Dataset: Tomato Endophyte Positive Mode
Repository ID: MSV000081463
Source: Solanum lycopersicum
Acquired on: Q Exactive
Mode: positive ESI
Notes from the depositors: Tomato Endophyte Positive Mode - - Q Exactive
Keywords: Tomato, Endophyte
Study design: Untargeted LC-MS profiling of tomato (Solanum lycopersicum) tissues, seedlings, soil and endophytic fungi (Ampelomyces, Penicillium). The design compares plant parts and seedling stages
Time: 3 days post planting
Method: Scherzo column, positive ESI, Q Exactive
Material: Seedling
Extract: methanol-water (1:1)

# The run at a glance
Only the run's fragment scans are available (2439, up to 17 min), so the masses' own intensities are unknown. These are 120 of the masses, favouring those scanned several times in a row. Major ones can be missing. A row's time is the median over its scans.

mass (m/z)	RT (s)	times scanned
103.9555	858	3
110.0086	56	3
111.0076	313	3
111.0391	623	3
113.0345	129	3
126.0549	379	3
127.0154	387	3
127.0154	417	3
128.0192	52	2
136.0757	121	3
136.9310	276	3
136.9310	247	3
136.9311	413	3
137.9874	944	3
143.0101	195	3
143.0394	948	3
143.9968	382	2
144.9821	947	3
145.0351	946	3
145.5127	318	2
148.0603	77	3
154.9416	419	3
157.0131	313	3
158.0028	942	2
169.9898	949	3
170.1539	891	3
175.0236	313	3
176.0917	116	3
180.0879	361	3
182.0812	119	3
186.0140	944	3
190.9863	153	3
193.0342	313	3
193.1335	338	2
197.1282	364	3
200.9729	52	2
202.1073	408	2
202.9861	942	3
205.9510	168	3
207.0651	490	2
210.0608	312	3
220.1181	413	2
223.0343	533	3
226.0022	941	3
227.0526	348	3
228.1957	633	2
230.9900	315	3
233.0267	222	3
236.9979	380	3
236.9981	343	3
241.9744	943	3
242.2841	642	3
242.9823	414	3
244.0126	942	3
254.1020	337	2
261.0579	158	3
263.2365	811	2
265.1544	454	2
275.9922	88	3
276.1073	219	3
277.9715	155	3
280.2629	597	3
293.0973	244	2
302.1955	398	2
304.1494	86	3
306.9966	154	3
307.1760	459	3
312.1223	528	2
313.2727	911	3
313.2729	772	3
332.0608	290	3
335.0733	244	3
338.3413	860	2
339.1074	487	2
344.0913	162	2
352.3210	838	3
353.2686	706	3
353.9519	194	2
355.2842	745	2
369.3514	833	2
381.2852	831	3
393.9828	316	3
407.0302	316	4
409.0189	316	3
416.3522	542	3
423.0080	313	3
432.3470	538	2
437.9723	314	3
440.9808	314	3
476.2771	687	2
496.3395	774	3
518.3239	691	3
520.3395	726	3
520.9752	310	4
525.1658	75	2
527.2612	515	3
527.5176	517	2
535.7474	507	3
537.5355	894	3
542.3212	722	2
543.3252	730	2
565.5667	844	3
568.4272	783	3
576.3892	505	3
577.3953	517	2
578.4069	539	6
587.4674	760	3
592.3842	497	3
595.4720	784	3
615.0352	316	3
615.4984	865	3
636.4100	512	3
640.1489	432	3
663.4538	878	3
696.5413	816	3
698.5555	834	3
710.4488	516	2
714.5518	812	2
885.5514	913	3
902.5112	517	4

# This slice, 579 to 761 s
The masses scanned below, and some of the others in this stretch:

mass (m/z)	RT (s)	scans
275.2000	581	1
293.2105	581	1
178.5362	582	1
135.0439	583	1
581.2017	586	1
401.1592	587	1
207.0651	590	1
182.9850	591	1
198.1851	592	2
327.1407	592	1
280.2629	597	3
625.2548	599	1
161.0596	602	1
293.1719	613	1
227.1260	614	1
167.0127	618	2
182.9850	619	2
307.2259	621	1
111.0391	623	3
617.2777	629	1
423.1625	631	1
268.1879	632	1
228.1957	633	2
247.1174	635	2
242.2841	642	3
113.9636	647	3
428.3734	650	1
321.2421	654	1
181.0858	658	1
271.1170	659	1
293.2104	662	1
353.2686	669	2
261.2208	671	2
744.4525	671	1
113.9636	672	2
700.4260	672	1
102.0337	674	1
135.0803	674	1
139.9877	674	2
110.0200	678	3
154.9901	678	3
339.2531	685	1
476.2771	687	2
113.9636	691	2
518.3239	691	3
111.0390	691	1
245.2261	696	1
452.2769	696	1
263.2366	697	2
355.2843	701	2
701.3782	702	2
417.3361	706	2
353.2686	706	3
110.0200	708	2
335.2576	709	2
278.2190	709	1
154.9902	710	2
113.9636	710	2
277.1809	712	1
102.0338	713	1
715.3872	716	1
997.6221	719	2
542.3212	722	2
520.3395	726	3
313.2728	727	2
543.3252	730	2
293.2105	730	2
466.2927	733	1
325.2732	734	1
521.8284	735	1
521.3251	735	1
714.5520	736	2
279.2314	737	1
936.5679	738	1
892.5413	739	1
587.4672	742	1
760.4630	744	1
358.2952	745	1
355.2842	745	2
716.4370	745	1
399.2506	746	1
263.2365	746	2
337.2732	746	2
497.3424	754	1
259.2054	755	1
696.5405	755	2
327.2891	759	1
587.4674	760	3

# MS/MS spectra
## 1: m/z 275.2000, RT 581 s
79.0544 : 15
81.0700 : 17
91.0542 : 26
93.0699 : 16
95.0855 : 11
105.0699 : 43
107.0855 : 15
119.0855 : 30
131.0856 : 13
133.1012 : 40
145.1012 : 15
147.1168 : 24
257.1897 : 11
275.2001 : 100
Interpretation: The ion is C18H27O2+. Likely class: Fatty Acyls.
Fragment ions: m/z 79.0544 C6H7+ | m/z 81.0700 C6H9+ | m/z 91.0542 C7H7+ | m/z 93.0699 C7H9+ | m/z 95.0855 C7H11+ | m/z 105.0699 C8H9+ | m/z 107.0855 C8H11+ | m/z 119.0855 C9H11+ | m/z 131.0856 C10H11+ | m/z 133.1012 C10H13+ | m/z 145.1012 C11H13+ | m/z 147.1168 C11H15+ | m/z 257.1897 C18H25O+ (loss of H2O) | m/z 275.2001 C18H27O2+ precursor

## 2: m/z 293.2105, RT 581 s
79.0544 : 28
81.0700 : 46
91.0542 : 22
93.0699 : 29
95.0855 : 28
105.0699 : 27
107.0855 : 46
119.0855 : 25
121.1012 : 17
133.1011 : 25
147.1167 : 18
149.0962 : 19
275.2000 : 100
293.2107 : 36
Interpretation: The ion is C18H29O3+.
Fragment ions: m/z 79.0544 C6H7+ | m/z 81.0700 C6H9+ | m/z 91.0542 C7H7+ | m/z 93.0699 C7H9+ | m/z 95.0855 C7H11+ | m/z 105.0699 C8H9+ | m/z 107.0855 C8H11+ | m/z 119.0855 C9H11+ | m/z 121.1012 C9H13+ | m/z 133.1011 C10H13+ | m/z 147.1167 C11H15+ | m/z 149.0962 C10H13O+ | m/z 275.2000 C18H27O2+ (loss of H2O) | m/z 293.2107 C18H29O3+ precursor

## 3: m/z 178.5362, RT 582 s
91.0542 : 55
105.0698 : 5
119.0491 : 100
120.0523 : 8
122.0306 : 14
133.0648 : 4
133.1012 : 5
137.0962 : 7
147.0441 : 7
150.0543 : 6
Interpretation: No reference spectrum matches. No formula scored well.

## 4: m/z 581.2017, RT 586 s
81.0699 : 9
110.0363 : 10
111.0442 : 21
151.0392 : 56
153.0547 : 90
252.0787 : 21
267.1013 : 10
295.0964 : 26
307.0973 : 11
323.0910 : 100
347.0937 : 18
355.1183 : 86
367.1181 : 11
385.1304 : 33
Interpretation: Ion formula probably C31H33O11+.
Fragment ions: m/z 81.0699 C6H9+ | m/z 110.0363 C6H6O2+• | m/z 111.0442 C6H7O2+ | m/z 151.0392 C8H7O3+ | m/z 153.0547 C8H9O3+ | m/z 252.0787 C16H12O3+• | m/z 267.1013 C17H15O3+ | m/z 295.0964 C18H15O4+ | m/z 307.0973 C19H15O4+ | m/z 323.0910 C19H15O5+ | m/z 355.1183 C20H19O6+ | m/z 367.1181 C21H19O6+

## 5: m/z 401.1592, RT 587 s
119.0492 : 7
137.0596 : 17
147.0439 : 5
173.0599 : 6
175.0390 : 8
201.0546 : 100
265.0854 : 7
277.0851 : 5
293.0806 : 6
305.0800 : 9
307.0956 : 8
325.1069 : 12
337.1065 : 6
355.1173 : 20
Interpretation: [M+H]+ of C22H24O7; a weak lead is CCOC(=O)C=Cc1cc(OC)c2c(c1)C(CO)C(c1ccc(O)c(OC)c1)O2 or something close to it.
Chance of each structure for C22H24O7 [M+H]+: CCOC(=O)C=Cc1cc(OC)c2c(c1)C(CO)C(c1ccc(O)c(OC)c1)O2: 40% | not listed: 60%
Fragment ions: m/z 119.0492 C8H7O+ | m/z 137.0596 C8H9O2+ | m/z 147.0439 C9H7O2+ | m/z 173.0599 C11H9O2+ | m/z 175.0390 C10H7O3+ | m/z 201.0546 C12H9O3+ | m/z 265.0854 C17H13O3+ | m/z 305.0800 C19H13O4+ | m/z 307.0956 C19H15O4+ | m/z 325.1069 C19H17O5+ (loss of C3H8O2) | m/z 337.1065 C20H17O5+ | m/z 355.1173 C20H19O6+ (loss of C2H6O)

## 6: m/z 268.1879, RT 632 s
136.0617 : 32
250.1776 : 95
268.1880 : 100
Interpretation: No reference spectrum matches. No formula scored well. Neutral losses: H2O to 250.1776. By mass alone: 136.0617 C5H6N5+.

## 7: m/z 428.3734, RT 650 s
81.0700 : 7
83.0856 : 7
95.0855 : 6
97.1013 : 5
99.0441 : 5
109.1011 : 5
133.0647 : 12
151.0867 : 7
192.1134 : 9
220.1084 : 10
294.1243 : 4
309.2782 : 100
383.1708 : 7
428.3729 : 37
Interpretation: Ion C25H50NO4+, likely [M]+ of C25H50NO4; structure open.
Chance of each structure for C25H50NO4 [M]+: CCCCCCCCC=CCCCCCCCC(=O)OCC[N+](C)(CCO)CCO: 25% | CCCCCCCCC=CCCCCCCCC(=O)OCC[N+](C)(C)CC(O)CO: 5% | not listed: 70%
Fragment ions: m/z 81.0700 C6H9+ | m/z 83.0856 C6H11+ | m/z 95.0855 C7H11+ | m/z 97.1013 C7H13+ | m/z 99.0441 C5H7O2+ | m/z 109.1011 C8H13+ | m/z 133.0647 C9H9O+ | m/z 309.2782 C20H37O2+ | m/z 428.3729 C25H50NO4+ precursor

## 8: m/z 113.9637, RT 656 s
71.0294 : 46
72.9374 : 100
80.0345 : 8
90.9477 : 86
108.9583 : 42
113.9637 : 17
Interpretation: Likely iron adduct ion: FeC2H4NO+.

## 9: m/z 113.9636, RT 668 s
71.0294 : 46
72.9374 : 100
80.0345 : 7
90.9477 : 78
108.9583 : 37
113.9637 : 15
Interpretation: Likely iron adduct ion: FeC2H4NO+.

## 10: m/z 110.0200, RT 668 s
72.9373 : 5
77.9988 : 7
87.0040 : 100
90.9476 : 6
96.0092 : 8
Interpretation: Reads as inorganic or metal-containing ion.

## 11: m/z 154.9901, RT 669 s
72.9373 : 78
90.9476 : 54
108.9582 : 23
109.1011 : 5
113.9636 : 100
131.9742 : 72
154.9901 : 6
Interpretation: Reads as inorganic or metal-containing ion.

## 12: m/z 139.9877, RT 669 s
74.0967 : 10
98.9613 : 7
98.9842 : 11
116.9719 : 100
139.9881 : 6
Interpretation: Reads as inorganic or metal-containing ion.

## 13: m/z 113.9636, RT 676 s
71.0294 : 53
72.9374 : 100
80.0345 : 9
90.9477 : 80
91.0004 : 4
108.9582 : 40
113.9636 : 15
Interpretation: Likely iron adduct ion: FeC2H4NO+.

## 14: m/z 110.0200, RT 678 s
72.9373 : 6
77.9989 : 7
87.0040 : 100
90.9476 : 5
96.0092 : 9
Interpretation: Reads as inorganic or metal-containing ion.

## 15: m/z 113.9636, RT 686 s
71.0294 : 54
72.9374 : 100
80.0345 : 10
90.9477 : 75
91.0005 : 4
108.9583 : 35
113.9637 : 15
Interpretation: Likely iron adduct ion: FeC2H4NO+.

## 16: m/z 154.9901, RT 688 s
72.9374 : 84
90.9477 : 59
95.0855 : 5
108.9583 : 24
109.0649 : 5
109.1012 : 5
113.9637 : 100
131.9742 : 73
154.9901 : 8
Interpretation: Reads as inorganic or metal-containing ion.

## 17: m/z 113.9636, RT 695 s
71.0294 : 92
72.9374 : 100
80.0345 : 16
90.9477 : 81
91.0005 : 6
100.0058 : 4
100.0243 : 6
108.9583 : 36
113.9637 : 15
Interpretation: Likely iron adduct ion: FeC2H4NO+.

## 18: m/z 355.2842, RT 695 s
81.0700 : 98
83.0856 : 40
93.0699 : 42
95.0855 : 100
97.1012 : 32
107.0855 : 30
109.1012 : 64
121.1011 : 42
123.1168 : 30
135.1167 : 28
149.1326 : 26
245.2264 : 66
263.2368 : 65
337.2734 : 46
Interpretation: Ion C21H39O4+, likely [M+H]+ of C21H38O4; structure open.
Fragment ions: m/z 81.0700 C6H9+ | m/z 83.0856 C6H11+ | m/z 93.0699 C7H9+ | m/z 95.0855 C7H11+ | m/z 97.1012 C7H13+ | m/z 107.0855 C8H11+ | m/z 109.1012 C8H13+ | m/z 121.1011 C9H13+ | m/z 123.1168 C9H15+ | m/z 135.1167 C10H15+ | m/z 149.1326 C11H17+ | m/z 245.2264 C18H29+ | m/z 263.2368 C18H31O+ (loss of C3H8O3) | m/z 337.2734 C21H37O3+ (loss of H2O)

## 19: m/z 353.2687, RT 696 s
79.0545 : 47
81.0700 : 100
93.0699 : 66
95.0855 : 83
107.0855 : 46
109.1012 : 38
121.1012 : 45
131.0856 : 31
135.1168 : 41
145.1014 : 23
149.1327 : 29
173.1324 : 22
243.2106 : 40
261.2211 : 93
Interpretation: A weak lead: MG 18:3, C21H36O4, [M+H]+.
Fragment ions: m/z 79.0545 C6H7+ | m/z 81.0700 C6H9+ | m/z 93.0699 C7H9+ | m/z 95.0855 C7H11+ | m/z 107.0855 C8H11+ | m/z 109.1012 C8H13+ | m/z 121.1012 C9H13+ | m/z 131.0856 C10H11+ | m/z 135.1168 C10H15+ | m/z 145.1014 C11H13+ | m/z 149.1327 C11H17+ | m/z 173.1324 C13H17+ | m/z 243.2106 C18H27+ | m/z 261.2211 C18H29O+ (loss of C3H8O3)

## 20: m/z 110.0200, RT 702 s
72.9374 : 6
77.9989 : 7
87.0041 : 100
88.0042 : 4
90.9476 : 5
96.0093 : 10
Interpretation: Reads as inorganic or metal-containing ion.

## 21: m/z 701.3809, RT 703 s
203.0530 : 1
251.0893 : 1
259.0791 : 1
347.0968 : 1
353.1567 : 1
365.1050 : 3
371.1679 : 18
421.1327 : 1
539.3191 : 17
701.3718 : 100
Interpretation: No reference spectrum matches. No formula scored well.

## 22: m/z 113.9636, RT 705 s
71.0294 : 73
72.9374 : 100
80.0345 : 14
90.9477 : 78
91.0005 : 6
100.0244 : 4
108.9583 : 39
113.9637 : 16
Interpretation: Likely iron adduct ion: FeC2H4NO+.

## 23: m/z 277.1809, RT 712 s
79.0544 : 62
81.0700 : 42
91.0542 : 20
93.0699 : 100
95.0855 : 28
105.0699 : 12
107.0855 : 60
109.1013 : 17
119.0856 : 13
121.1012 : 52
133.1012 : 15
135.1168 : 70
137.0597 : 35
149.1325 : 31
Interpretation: Ion formula probably C17H25O3+.
Fragment ions: m/z 79.0544 C6H7+ | m/z 81.0700 C6H9+ | m/z 91.0542 C7H7+ | m/z 93.0699 C7H9+ | m/z 95.0855 C7H11+ | m/z 105.0699 C8H9+ | m/z 107.0855 C8H11+ | m/z 109.1013 C8H13+ | m/z 119.0856 C9H11+ | m/z 121.1012 C9H13+ | m/z 133.1012 C10H13+ | m/z 135.1168 C10H15+ | m/z 137.0597 C8H9O2+ | m/z 149.1325 C11H17+

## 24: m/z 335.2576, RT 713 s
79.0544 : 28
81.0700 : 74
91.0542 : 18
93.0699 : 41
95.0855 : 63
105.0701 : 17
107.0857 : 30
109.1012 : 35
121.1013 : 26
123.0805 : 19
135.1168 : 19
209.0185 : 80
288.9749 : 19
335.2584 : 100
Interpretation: The ion is C21H35O3+.
Fragment ions: m/z 79.0544 C6H7+ | m/z 81.0700 C6H9+ | m/z 91.0542 C7H7+ | m/z 93.0699 C7H9+ | m/z 95.0855 C7H11+ | m/z 105.0701 C8H9+ | m/z 107.0857 C8H11+ | m/z 109.1012 C8H13+ | m/z 121.1013 C9H13+ | m/z 123.0805 C8H11O+ | m/z 135.1168 C10H15+ | m/z 335.2584 C21H35O3+ precursor

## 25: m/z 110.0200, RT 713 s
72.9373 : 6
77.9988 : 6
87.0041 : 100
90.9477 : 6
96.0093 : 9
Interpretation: Reads as inorganic or metal-containing ion.

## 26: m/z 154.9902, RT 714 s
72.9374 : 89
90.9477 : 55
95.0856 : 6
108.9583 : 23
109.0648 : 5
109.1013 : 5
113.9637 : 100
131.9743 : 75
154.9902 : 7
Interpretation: Reads as inorganic or metal-containing ion.

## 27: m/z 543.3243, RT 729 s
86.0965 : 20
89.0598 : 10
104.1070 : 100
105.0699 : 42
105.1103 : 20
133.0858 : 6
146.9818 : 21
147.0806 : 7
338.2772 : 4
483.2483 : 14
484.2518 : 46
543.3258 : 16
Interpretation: Likely the lipid LPC 18:2 (C26H50NO7P, [M+Na]+). What was isolated is the M+1 isotope of that ion.

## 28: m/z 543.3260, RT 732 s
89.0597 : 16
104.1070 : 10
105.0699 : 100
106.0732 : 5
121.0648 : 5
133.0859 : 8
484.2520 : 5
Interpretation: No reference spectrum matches. Formula candidates: C27H47N2O9+ 0.19. By mass alone: 133.0859 C6H13O3+, 121.0648 C8H9O+, 105.0699 C8H9+, 104.1070 C5H14NO+, 89.0597 C4H9O2+.

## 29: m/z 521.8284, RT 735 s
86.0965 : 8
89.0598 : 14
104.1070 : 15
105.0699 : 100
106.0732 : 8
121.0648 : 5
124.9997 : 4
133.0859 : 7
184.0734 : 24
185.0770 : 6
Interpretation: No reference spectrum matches. No formula scored well. By mass alone: 133.0859 C6H13O3+, 105.0699 C8H9+, 104.1070 C5H14NO+, 89.0598 C4H9O2+, 86.0965 C5H12N+.

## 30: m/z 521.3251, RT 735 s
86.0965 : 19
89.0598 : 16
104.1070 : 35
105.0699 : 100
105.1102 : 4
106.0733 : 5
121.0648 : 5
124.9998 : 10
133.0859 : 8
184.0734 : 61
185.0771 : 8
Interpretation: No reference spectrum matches. No formula scored well. By mass alone: 133.0859 C6H13O3+, 105.0699 C8H9+, 104.1070 C5H14NO+, 89.0598 C4H9O2+, 86.0965 C5H12N+.

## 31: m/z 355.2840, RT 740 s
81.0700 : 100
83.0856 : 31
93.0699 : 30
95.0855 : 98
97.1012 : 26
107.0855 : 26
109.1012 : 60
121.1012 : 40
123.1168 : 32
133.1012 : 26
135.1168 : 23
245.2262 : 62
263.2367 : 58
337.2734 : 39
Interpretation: Ion C21H39O4+, likely [M+H]+ of C21H38O4; structure open.
Fragment ions: m/z 81.0700 C6H9+ | m/z 83.0856 C6H11+ | m/z 93.0699 C7H9+ | m/z 95.0855 C7H11+ | m/z 97.1012 C7H13+ | m/z 107.0855 C8H11+ | m/z 109.1012 C8H13+ | m/z 121.1012 C9H13+ | m/z 123.1168 C9H15+ | m/z 133.1012 C10H13+ | m/z 135.1168 C10H15+ | m/z 245.2262 C18H29+ | m/z 263.2367 C18H31O+ (loss of C3H8O3) | m/z 337.2734 C21H37O3+ (loss of H2O)

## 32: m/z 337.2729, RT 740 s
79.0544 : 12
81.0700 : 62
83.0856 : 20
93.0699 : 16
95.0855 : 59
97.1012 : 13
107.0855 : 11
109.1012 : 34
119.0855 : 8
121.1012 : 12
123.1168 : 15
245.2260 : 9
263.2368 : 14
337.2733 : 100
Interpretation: A weak lead: MG 18:2, C21H38O4, [M+H-H2O]+.
Fragment ions: m/z 79.0544 C6H7+ | m/z 81.0700 C6H9+ | m/z 83.0856 C6H11+ | m/z 93.0699 C7H9+ | m/z 95.0855 C7H11+ | m/z 97.1012 C7H13+ | m/z 107.0855 C8H11+ | m/z 109.1012 C8H13+ | m/z 119.0855 C9H11+ | m/z 121.1012 C9H13+ | m/z 123.1168 C9H15+ | m/z 245.2260 C18H29+ (loss of C3H8O3) | m/z 263.2368 C18H31O+ (loss of C3H6O2) | m/z 337.2733 C21H37O3+ precursor

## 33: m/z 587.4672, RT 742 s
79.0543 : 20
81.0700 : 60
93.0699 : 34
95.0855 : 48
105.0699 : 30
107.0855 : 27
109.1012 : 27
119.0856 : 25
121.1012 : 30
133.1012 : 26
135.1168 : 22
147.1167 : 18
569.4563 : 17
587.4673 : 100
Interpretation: Ion formula probably C37H63O5+. Likely class: Glycerolipids.
Fragment ions: m/z 79.0543 C6H7+ | m/z 81.0700 C6H9+ | m/z 93.0699 C7H9+ | m/z 95.0855 C7H11+ | m/z 105.0699 C8H9+ | m/z 107.0855 C8H11+ | m/z 109.1012 C8H13+ | m/z 119.0856 C9H11+ | m/z 121.1012 C9H13+ | m/z 133.1012 C10H13+ | m/z 135.1168 C10H15+ | m/z 147.1167 C11H15+ | m/z 569.4563 C37H61O4+ (loss of H2O) | m/z 587.4673 C37H63O5+ precursor

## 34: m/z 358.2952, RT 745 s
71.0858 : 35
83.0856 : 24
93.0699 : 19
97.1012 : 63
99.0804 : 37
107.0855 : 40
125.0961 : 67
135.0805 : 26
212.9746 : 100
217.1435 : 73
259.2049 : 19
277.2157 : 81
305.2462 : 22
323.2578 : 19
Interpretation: Ion formula probably C20H40NO4+.
Fragment ions: m/z 71.0858 C5H11+ | m/z 83.0856 C6H11+ | m/z 93.0699 C7H9+ | m/z 97.1012 C7H13+ | m/z 99.0804 C6H11O+ | m/z 107.0855 C8H11+ | m/z 125.0961 C8H13O+ | m/z 135.0805 C9H11O+ | m/z 217.1435 C11H21O4+ | m/z 259.2049 C18H27O+ | m/z 277.2157 C18H29O2+ | m/z 305.2462 C20H33O2+ (loss of 2 H2O + NH3) | m/z 323.2578 C20H35O3+ (loss of H2O + NH3)

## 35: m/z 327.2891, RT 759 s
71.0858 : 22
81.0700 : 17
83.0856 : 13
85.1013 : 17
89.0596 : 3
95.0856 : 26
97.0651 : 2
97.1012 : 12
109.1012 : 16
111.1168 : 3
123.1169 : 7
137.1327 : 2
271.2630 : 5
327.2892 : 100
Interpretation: [M+H-H2O]+ of MG 17:0, C20H40O4.
Fragment ions: m/z 71.0858 C5H11+ | m/z 81.0700 C6H9+ | m/z 83.0856 C6H11+ | m/z 85.1013 C6H13+ | m/z 95.0856 C7H11+ | m/z 97.0651 C6H9O+ | m/z 97.1012 C7H13+ | m/z 109.1012 C8H13+ | m/z 111.1168 C8H15+ | m/z 123.1169 C9H15+ | m/z 137.1327 C10H17+ | m/z 271.2630 C17H35O2+ (loss of C3H4O) | m/z 327.2892 C20H39O3+ precursor

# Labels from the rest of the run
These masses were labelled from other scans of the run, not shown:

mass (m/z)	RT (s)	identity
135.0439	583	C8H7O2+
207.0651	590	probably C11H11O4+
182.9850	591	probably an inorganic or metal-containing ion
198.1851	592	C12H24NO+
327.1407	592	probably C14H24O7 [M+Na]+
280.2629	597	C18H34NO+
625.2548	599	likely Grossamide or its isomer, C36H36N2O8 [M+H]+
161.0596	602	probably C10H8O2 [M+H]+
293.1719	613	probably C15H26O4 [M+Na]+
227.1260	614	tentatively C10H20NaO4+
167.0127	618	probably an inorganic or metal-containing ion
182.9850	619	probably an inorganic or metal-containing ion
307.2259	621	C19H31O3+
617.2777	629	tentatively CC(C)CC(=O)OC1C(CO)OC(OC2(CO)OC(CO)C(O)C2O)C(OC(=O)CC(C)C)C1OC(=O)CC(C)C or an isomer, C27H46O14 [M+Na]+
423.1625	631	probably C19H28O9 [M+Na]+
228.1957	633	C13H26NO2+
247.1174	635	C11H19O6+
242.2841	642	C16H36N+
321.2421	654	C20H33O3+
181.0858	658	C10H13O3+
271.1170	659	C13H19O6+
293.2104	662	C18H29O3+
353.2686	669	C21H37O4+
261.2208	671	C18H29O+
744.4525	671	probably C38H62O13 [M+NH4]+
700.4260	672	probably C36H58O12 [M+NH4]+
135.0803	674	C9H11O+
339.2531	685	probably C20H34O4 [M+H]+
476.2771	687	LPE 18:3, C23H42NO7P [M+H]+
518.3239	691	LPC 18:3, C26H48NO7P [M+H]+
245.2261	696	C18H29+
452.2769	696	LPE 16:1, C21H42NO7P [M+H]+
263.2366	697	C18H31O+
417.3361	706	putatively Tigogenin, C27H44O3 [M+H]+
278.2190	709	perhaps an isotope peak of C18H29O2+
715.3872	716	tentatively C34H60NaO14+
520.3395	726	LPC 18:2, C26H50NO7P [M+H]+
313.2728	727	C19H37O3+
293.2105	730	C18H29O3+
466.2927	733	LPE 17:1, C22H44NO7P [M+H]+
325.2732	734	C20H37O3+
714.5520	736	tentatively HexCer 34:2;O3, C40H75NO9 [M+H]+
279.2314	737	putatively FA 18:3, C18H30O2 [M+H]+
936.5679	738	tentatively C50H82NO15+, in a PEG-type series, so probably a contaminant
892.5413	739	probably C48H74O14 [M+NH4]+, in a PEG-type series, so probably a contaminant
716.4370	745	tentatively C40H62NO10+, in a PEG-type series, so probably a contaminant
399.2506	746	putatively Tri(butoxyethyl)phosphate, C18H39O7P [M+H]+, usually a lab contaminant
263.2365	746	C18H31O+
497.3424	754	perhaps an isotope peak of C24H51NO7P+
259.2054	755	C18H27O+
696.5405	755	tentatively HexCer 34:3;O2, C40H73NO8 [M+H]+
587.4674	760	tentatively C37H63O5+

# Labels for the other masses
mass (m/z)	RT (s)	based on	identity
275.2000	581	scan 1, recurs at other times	C18H27O2+ (perhaps background, or a peak's tail)
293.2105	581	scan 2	C18H29O3+
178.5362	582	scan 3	not assigned
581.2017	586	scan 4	tentatively C31H33O11+
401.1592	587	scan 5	tentatively CCOC(=O)C=Cc1cc(OC)c2c(c1)C(CO)C(c1ccc(O)c(OC)c1)O2 or an isomer, C22H24O7 [M+H]+
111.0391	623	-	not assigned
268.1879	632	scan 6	not assigned
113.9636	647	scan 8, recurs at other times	probably an iron adduct ion (perhaps background, or a peak's tail)
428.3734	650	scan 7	probably C25H50NO4 [M]+
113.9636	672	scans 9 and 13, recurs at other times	probably an iron adduct ion (perhaps background, or a peak's tail)
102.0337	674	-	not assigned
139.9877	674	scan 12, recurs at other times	probably an inorganic or metal-containing ion (perhaps background, or a peak's tail)
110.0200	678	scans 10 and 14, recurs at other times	probably an inorganic or metal-containing ion (perhaps background, or a peak's tail)
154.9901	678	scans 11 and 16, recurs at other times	probably an inorganic or metal-containing ion (perhaps background, or a peak's tail)
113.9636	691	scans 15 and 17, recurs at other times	probably an iron adduct ion (perhaps background, or a peak's tail)
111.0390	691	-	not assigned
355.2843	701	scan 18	probably C21H38O4 [M+H]+
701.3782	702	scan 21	not assigned
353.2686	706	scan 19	tentatively MG 18:3, C21H36O4 [M+H]+
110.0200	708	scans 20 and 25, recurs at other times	probably an inorganic or metal-containing ion (perhaps background, or a peak's tail)
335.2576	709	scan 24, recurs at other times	C21H35O3+ (perhaps background, or a peak's tail)
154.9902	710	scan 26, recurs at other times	probably an inorganic or metal-containing ion (perhaps background, or a peak's tail)
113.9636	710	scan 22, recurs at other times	probably an iron adduct ion (perhaps background, or a peak's tail)
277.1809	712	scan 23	tentatively C17H25O3+
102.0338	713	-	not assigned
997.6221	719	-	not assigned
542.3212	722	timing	probably [M+Na]+ of the molecule that gives 520.3395 (LPC 18:2)
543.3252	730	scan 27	perhaps an isotope peak of C26H50NNaO7P+
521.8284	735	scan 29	not assigned
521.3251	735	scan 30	not assigned
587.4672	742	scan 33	tentatively C37H63O5+
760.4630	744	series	likely a PEG-type polymer or detergent, in a series with steps of C2H4O
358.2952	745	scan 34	tentatively C20H40NO4+
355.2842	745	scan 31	probably C21H38O4 [M+H]+
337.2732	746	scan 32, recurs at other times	tentatively MG 18:2, C21H38O4 [M+H-H2O]+ (perhaps background, or a peak's tail)
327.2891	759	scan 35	MG 17:0, C20H40O4 [M+H-H2O]+

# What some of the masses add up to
- At 726 s, 2 masses probably come from one molecule, LPC 18:2 (C26H50NO7P): 520.3395 [M+H]+ and 542.3212 [M+Na]+.